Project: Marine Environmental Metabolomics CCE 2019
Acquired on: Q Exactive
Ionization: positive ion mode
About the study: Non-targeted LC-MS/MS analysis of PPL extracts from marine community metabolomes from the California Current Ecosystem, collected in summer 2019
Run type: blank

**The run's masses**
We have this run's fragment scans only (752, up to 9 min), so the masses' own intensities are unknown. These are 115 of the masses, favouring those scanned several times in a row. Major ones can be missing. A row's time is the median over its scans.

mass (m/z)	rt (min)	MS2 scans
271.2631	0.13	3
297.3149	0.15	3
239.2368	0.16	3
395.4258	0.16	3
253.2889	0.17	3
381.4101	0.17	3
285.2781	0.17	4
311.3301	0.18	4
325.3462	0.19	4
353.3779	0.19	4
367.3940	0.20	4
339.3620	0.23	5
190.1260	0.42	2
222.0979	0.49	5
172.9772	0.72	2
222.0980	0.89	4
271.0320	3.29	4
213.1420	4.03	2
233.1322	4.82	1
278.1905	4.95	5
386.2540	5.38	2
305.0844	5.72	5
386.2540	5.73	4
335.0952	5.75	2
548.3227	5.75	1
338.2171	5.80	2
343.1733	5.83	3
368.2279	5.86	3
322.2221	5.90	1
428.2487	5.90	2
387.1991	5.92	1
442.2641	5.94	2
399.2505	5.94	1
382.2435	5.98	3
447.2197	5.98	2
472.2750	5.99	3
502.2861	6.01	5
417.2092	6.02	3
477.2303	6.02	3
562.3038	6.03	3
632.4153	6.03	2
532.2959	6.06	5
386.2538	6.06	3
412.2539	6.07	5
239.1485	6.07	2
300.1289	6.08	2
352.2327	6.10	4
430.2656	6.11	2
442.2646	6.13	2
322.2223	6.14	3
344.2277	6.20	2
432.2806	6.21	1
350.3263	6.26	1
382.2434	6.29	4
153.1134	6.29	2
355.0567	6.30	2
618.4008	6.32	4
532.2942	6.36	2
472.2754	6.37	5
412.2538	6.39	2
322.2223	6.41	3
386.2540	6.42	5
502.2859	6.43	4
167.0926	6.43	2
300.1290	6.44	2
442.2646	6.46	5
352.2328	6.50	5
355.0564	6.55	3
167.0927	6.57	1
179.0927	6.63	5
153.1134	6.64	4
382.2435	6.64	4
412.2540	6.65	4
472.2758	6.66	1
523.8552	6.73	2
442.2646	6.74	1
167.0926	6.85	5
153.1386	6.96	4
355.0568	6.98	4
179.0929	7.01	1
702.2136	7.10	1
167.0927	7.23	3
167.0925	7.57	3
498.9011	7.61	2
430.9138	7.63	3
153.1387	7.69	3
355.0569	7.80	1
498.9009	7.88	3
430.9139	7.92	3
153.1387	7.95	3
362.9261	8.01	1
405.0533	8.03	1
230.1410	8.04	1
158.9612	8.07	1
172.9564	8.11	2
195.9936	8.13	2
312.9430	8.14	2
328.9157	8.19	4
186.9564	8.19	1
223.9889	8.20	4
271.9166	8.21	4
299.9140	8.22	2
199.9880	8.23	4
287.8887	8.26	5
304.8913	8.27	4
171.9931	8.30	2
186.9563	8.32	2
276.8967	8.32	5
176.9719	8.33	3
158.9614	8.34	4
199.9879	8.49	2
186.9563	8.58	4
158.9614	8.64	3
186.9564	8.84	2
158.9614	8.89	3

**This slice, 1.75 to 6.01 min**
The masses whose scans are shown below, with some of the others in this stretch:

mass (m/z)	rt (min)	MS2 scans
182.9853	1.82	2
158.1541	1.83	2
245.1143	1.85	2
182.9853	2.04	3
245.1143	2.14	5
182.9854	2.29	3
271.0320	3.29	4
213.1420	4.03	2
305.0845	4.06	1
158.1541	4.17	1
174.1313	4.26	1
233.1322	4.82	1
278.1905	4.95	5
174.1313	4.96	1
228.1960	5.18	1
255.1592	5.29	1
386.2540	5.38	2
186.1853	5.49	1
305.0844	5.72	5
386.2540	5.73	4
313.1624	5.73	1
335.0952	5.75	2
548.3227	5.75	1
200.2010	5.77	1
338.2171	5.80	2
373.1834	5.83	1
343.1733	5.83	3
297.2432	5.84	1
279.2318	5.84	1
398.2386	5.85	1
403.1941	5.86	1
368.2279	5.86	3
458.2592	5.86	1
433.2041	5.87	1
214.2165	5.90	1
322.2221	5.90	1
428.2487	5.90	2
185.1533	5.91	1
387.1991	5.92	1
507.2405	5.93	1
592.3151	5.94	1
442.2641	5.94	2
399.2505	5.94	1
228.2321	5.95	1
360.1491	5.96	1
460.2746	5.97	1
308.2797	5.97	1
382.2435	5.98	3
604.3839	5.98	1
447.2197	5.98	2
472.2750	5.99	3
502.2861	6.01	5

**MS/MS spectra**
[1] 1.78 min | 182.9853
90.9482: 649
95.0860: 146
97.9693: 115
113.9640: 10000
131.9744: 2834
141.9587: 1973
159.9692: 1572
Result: Likely inorganic or metal-containing ion. (p = 0.80)

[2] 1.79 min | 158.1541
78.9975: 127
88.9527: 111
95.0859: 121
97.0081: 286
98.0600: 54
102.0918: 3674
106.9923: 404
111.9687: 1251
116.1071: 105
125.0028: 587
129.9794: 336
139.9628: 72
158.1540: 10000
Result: Likely formula C9H19NO ([M+H]+, ion C9H20NO+). (p = 0.85).
Peaks:
158.1540 precursor
102.0918 C5H12NO+ (C4H8 lost)

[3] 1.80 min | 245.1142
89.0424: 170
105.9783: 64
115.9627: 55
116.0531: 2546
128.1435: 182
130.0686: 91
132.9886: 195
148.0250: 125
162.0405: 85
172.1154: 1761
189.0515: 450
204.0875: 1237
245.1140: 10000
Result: Best ion formula, uncertain: C11H21N2S2+. (p = 0.62).
Peaks:
245.1140 precursor
204.0875 C9H18NS2+ (C2H3N lost)
189.0515 C7H13N2S2+ (C4H8 lost)
172.1154 C9H18NS+ (C2H3NS lost)
148.0250 C5H10NS2+ (C6H11N lost)
132.9886 C3H5N2S2+ (C8H16 lost)
128.1435 C8H18N+ (C3H3NS2 lost)
116.0531 C5H10NS+ (C6H11NS lost)
89.0424 C4H9S+ (C7H12N2S lost)

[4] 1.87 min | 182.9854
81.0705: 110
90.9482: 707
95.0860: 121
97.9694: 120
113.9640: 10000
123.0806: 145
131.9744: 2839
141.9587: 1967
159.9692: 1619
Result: Likely inorganic or metal-containing ion. (p = 0.80)

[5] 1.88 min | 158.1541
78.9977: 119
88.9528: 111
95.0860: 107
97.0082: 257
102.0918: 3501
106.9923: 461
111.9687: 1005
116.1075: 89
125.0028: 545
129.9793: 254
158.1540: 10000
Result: Likely formula C9H19NO ([M+H]+, ion C9H20NO+). (p = 0.88).
Candidates for C9H19NO [M+H]+, with the chance of each:
N-(2-methylpropyl)pentanamide, CCCCC(=O)NCC(C)C, p=11%
something else, p=89%
Peaks:
158.1540 precursor
102.0918 C5H12NO+ (C4H8 lost)

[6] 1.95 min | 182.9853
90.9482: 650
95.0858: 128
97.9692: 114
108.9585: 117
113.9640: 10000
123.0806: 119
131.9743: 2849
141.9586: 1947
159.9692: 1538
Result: Likely inorganic or metal-containing ion. (p = 0.80)

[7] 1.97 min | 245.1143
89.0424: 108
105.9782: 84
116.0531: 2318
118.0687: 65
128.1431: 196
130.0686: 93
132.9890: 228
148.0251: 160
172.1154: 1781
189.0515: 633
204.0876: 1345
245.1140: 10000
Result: Best ion formula, uncertain: C11H21N2S2+. (p = 0.62).
Peaks:
245.1140 precursor
204.0876 C9H18NS2+ (C2H3N lost)
189.0515 C7H13N2S2+ (C4H8 lost)
172.1154 C9H18NS+ (C2H3NS lost)
148.0251 C5H10NS2+ (C6H11N lost)
132.9890 C3H5N2S2+ (C8H16 lost)
130.0686 C6H12NS+ (C5H9NS lost)
128.1431 C8H18N+ (C3H3NS2 lost)
116.0531 C5H10NS+ (C6H11NS lost)
89.0424 C4H9S+ (C7H12N2S lost)

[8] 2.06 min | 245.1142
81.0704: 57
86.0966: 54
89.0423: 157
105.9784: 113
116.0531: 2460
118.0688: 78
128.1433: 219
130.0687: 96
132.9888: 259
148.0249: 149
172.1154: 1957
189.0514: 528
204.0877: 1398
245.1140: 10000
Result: Best ion formula, uncertain: C11H21N2S2+. (p = 0.62).
Peaks:
245.1140 precursor
204.0877 C9H18NS2+ (C2H3N lost)
189.0514 C7H13N2S2+ (C4H8 lost)
172.1154 C9H18NS+ (C2H3NS lost)
148.0249 C5H10NS2+ (C6H11N lost)
132.9888 C3H5N2S2+ (C8H16 lost)
128.1433 C8H18N+ (C3H3NS2 lost)
116.0531 C5H10NS+ (C6H11NS lost)
105.9784 C2H4NS2+ (C9H17N lost)
89.0423 C4H9S+ (C7H12N2S lost)

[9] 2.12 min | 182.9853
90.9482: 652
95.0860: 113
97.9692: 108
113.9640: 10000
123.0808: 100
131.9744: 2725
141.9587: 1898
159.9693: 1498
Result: Likely inorganic or metal-containing ion. (p = 0.80)

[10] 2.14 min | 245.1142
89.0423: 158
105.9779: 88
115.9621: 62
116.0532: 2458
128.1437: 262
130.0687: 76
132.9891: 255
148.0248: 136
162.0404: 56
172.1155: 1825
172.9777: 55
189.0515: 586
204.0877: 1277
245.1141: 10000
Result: Best ion formula, uncertain: C11H21N2S2+. (p = 0.62).
Peaks:
245.1141 precursor
204.0877 C9H18NS2+ (C2H3N lost)
189.0515 C7H13N2S2+ (C4H8 lost)
172.1155 C9H18NS+ (C2H3NS lost)
148.0248 C5H10NS2+ (C6H11N lost)
132.9891 C3H5N2S2+ (C8H16 lost)
128.1437 C8H18N+ (C3H3NS2 lost)
116.0532 C5H10NS+ (C6H11NS lost)
89.0423 C4H9S+ (C7H12N2S lost)

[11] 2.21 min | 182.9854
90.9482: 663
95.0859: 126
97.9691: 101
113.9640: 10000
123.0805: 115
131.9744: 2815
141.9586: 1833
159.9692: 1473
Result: Likely inorganic or metal-containing ion. (p = 0.80)

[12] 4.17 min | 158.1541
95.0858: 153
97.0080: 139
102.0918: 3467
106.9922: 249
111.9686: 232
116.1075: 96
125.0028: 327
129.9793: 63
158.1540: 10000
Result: Likely formula C9H19NO ([M+H]+, ion C9H20NO+). (p = 0.92).
Peaks:
158.1540 precursor
102.0918 C5H12NO+ (C4H8 lost)
95.0858 C7H11+

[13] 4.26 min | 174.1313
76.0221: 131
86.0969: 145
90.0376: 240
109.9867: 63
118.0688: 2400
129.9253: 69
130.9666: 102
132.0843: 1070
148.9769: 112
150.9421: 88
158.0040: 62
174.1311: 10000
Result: Composition C9H20NS+; not identified further. (p = 0.99).
Peaks:
174.1311 precursor
132.0843 C6H14NS+ (C3H6 lost)
118.0688 C5H12NS+ (C4H8 lost)
90.0376 C3H8NS+ (C6H12 lost)
86.0969 C5H12N+ (C4H8S lost)
76.0221 C2H6NS+ (C7H14 lost)

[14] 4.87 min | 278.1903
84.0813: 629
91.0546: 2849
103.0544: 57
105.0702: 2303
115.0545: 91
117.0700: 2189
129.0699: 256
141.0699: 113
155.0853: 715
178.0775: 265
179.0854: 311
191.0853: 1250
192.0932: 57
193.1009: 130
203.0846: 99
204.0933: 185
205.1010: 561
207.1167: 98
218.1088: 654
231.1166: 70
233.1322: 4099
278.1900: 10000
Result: Composition C20H24N+; not identified further. (p = 1.00).
Peaks:
278.1900 precursor
218.1088 C17H14+•
205.1010 C16H13+ (C4H11N lost)
191.0853 C15H11+ (C5H13N lost)
179.0854 C14H11+ (C6H13N lost)
155.0853 C12H11+ (C8H13N lost)
129.0699 C10H9+ (C10H15N lost)
117.0700 C9H9+ (C11H15N lost)
105.0702 C8H9+ (C12H15N lost)
91.0546 C7H7+ (C13H17N lost)
84.0813 C5H10N+ (C15H14 lost)

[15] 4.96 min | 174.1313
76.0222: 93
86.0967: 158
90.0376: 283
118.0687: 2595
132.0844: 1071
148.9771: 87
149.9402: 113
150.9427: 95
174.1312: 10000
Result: Composition C9H20NS+; not identified further. (p = 0.99).
Peaks:
174.1312 precursor
132.0844 C6H14NS+ (C3H6 lost)
118.0687 C5H12NS+ (C4H8 lost)
90.0376 C3H8NS+ (C6H12 lost)
86.0967 C5H12N+ (C4H8S lost)

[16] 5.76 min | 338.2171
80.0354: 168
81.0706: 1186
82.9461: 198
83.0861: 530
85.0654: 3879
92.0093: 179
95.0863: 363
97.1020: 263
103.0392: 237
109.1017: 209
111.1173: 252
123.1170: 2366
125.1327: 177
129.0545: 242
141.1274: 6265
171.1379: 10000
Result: Likely formula C15H28O7 ([M+NH4]+, ion C15H32NO7+). (p = 0.98).
Peaks:
171.1379 C10H19O2+ (C5H13NO5 lost)
141.1274 C9H17O+ (C6H15NO6 lost)
123.1170 C9H15+
85.0654 C5H9O+
83.0861 C6H11+
81.0706 C6H9+

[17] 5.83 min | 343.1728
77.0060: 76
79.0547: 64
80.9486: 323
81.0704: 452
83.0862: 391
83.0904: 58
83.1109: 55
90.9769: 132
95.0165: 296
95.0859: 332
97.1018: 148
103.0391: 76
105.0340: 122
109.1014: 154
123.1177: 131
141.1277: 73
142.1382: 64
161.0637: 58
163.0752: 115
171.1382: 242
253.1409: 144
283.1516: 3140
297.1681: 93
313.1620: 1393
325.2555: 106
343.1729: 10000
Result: Comes out with scan 16, and the two masses fit one molecule, C15H28O7, as [M+NH4]+ there and [M+Na]+ here. So this ion is probably C15H28NaO7+.
Peaks:
343.1729 precursor
283.1516 C13H24NaO5+ (C2H4O2 lost)
171.1382 C10H19O2+ (C5H9NaO5 lost)
123.1177 C9H15+
109.1014 C8H13+
97.1018 C7H13+
95.0859 C7H11+
83.0862 C6H11+
81.0704 C6H9+

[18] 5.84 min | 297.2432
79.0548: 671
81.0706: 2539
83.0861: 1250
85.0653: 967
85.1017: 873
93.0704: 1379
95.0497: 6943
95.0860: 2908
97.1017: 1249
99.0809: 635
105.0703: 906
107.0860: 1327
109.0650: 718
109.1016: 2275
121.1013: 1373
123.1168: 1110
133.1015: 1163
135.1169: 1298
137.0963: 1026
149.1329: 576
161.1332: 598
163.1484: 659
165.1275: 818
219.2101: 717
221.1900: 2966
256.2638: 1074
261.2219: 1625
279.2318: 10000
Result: Composition C18H33O3+; not identified further. (p = 1.00).
Peaks:
261.2219 C18H29O+ (2 H2O lost)
221.1900 C15H25O+ (C3H8O2 lost)
165.1275 C11H17O+ (C7H16O2 lost)
163.1484 C12H19+ (C6H14O3 lost)
161.1332 C12H17+
149.1329 C11H17+ (C7H16O3 lost)
137.0963 C9H13O+ (C9H20O2 lost)
135.1169 C10H15+ (C8H18O3 lost)
133.1015 C10H13+
123.1168 C9H15+ (C9H18O3 lost)
121.1013 C9H13+ (C9H20O3 lost)
109.1016 C8H13+ (C10H20O3 lost)
109.0650 C7H9O+ (C11H24O2 lost)
107.0860 C8H11+ (C10H22O3 lost)
105.0703 C8H9+
99.0809 C6H11O+ (C12H22O2 lost)
97.1017 C7H13+
95.0860 C7H11+
95.0497 C6H7O+
93.0704 C7H9+
85.1017 C6H13+
85.0653 C5H9O+
83.0861 C6H11+
81.0706 C6H9+
79.0548 C6H7+

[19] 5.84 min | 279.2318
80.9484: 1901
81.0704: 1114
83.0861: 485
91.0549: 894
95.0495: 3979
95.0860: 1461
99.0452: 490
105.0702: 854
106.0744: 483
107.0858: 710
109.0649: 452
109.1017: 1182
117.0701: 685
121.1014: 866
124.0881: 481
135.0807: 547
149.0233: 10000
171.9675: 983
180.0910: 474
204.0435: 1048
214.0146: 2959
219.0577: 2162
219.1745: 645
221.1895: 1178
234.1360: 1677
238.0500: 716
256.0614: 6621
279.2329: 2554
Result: Best ion formula, uncertain: C18H31O2+. Much of the strong signal is not assigned to this ion.

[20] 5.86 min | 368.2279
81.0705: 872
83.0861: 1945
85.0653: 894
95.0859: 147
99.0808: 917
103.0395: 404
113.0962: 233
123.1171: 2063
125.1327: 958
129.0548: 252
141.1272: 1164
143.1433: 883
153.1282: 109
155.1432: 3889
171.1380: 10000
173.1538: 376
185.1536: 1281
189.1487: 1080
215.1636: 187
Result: Likely formula C16H30O8 ([M+NH4]+, ion C16H34NO8+). (p = 0.96).
Peaks:
189.1487 C10H21O3+ (C6H13NO5 lost)
185.1536 C11H21O2+ (C5H13NO6 lost)
171.1380 C10H19O2+ (C6H15NO6 lost)
155.1432 C10H19O+
143.1433 C9H19O+
141.1272 C9H17O+
125.1327 C9H17+
123.1171 C9H15+
103.0395 C4H7O3+
99.0808 C6H11O+
85.0653 C5H9O+
83.0861 C6H11+
81.0705 C6H9+

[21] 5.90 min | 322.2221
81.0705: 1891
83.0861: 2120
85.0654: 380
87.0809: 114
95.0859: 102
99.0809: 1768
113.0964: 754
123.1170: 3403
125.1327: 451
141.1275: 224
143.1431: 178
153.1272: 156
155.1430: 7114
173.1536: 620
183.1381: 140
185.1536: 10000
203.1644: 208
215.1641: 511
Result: Composition C15H32NO6+; not identified further. (p = 1.00).
Peaks:
215.1641 C12H23O3+ (C3H9NO3 lost)
185.1536 C11H21O2+ (C4H11NO4 lost)
173.1536 C10H21O2+ (C5H11NO4 lost)
155.1430 C10H19O+ (C5H13NO5 lost)
125.1327 C9H17+ (C6H15NO6 lost)
123.1170 C9H15+
113.0964 C7H13O+
99.0809 C6H11O+
83.0861 C6H11+
81.0705 C6H9+

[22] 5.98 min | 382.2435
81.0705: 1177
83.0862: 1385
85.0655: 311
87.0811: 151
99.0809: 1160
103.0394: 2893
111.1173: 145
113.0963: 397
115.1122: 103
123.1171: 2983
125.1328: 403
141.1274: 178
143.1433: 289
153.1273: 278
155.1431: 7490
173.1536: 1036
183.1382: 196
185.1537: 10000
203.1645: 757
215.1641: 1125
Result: Likely formula C17H32O8 ([M+NH4]+, ion C17H36NO8+). (p = 0.96).
Peaks:
215.1641 C12H23O3+ (C5H13NO5 lost)
203.1645 C11H23O3+ (C6H13NO5 lost)
185.1537 C11H21O2+ (C6H15NO6 lost)
173.1536 C10H21O2+
155.1431 C10H19O+
125.1328 C9H17+
123.1171 C9H15+
103.0394 C4H7O3+
99.0809 C6H11O+
83.0862 C6H11+
81.0705 C6H9+

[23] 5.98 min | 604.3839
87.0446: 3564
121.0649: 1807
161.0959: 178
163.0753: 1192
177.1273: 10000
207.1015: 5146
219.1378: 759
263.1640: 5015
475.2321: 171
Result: Likely Cc1cc(CCC(=O)OCCOCCOCCOC(=O)CCc2cc(C)c(O)c(C(C)(C)C)c2)cc(C(C)(C)C)c1O (C34H50O8, [M+NH4]+). (p = 0.85). Likely class: Benzene and substituted derivatives.
Candidates for C34H50O8 [M+NH4]+, with the chance of each:
Cc1cc(CCC(=O)OCCOCCOCCOC(=O)CCc2cc(C)c(O)c(C(C)(C)C)c2)cc(C(C)(C)C)c1O, p=85%
something else, p=15%
Peaks:
219.1378 C14H19O2+
207.1015 C12H15O3+
177.1273 C12H17O+
163.0753 C10H11O2+
121.0649 C8H9O+
87.0446 C4H7O2+

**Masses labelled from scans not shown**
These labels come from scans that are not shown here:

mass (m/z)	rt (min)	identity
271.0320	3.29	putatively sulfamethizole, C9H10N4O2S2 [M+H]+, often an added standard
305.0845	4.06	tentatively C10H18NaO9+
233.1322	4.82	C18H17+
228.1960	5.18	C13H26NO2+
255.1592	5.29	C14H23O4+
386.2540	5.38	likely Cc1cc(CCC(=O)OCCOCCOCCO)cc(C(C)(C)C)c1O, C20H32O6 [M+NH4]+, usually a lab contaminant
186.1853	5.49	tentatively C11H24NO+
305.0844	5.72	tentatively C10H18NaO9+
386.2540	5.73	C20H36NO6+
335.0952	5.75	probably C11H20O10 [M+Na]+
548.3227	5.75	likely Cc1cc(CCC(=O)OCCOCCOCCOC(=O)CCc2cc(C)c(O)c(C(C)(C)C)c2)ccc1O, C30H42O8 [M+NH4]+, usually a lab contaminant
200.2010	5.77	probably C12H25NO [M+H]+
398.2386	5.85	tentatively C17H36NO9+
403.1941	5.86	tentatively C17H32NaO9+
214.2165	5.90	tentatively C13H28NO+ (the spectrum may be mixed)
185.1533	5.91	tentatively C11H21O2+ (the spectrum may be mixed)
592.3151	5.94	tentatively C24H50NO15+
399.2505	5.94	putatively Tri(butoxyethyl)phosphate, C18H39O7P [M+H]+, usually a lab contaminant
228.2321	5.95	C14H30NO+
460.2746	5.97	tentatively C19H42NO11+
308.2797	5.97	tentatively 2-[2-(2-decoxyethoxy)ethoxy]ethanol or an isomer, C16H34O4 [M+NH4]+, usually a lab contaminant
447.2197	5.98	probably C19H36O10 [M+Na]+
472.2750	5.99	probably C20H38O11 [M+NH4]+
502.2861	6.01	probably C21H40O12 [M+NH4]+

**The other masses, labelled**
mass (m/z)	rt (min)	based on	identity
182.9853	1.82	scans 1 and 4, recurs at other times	probably an inorganic or metal-containing ion (perhaps background, or a peak's tail)
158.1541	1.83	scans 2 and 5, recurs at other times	probably C9H19NO [M+H]+ (perhaps background, or a peak's tail)
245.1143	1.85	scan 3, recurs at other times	tentatively C11H21N2S2+ (perhaps background, or a peak's tail)
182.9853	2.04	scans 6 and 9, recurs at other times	probably an inorganic or metal-containing ion (perhaps background, or a peak's tail)
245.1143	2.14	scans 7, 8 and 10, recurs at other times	tentatively C11H21N2S2+ (perhaps background, or a peak's tail)
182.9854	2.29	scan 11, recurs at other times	probably an inorganic or metal-containing ion (perhaps background, or a peak's tail)
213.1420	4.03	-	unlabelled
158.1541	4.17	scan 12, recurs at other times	probably C9H19NO [M+H]+ (perhaps background, or a peak's tail)
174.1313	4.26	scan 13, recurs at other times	C9H20NS+ (perhaps background, or a peak's tail)
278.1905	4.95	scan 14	C20H24N+
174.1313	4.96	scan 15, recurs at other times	C9H20NS+ (perhaps background, or a peak's tail)
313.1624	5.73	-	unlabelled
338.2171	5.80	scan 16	probably C15H28O7 [M+NH4]+
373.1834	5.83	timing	probably [M+Na]+ of the molecule that gives 368.2279 (C16H30O8)
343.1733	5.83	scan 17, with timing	probably [M+Na]+ of the molecule that gives 338.2171 (C15H28O7)
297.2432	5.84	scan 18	C18H33O3+
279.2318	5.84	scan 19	tentatively C18H31O2+ (the spectrum may be mixed)
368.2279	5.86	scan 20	probably C16H30O8 [M+NH4]+
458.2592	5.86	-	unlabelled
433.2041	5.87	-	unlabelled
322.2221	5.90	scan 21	C15H32NO6+
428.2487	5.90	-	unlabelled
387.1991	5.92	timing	probably [M+Na]+ of the molecule that gives 382.2435 (C17H32O8)
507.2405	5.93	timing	probably [M+Na]+ of the molecule that gives 502.2861 (C21H40O12)
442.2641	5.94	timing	probably [M+NH4]+ of the molecule that gives 447.2197 (C19H36O10)
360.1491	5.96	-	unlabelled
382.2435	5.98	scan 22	probably C17H32O8 [M+NH4]+
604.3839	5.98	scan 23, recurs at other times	likely Cc1cc(CCC(=O)OCCOCCOCCOC(=O)CCc2cc(C)c(O)c(C(C)(C)C)c2)cc(C(C)(C)C)c1O, C34H50O8 [M+NH4]+, usually a lab contaminant (perhaps background, or a peak's tail)

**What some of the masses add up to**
- At 5.80 min, 2 masses probably come from one molecule, C15H28O7: 338.2171 [M+NH4]+ and 343.1733 [M+Na]+.
- At 5.86 min, 2 masses probably come from one molecule, C16H30O8: 368.2279 [M+NH4]+ and 373.1834 [M+Na]+.
- At 5.98 min, 2 masses probably come from one molecule, C17H32O8: 382.2435 [M+NH4]+ and 387.1991 [M+Na]+.
- At 5.98 min, 2 masses probably come from one molecule, C19H36O10: 447.2197 [M+Na]+ and 442.2641 [M+NH4]+.
- At 6.01 min, 2 masses probably come from one molecule, C21H40O12: 502.2861 [M+NH4]+ and 507.2405 [M+Na]+.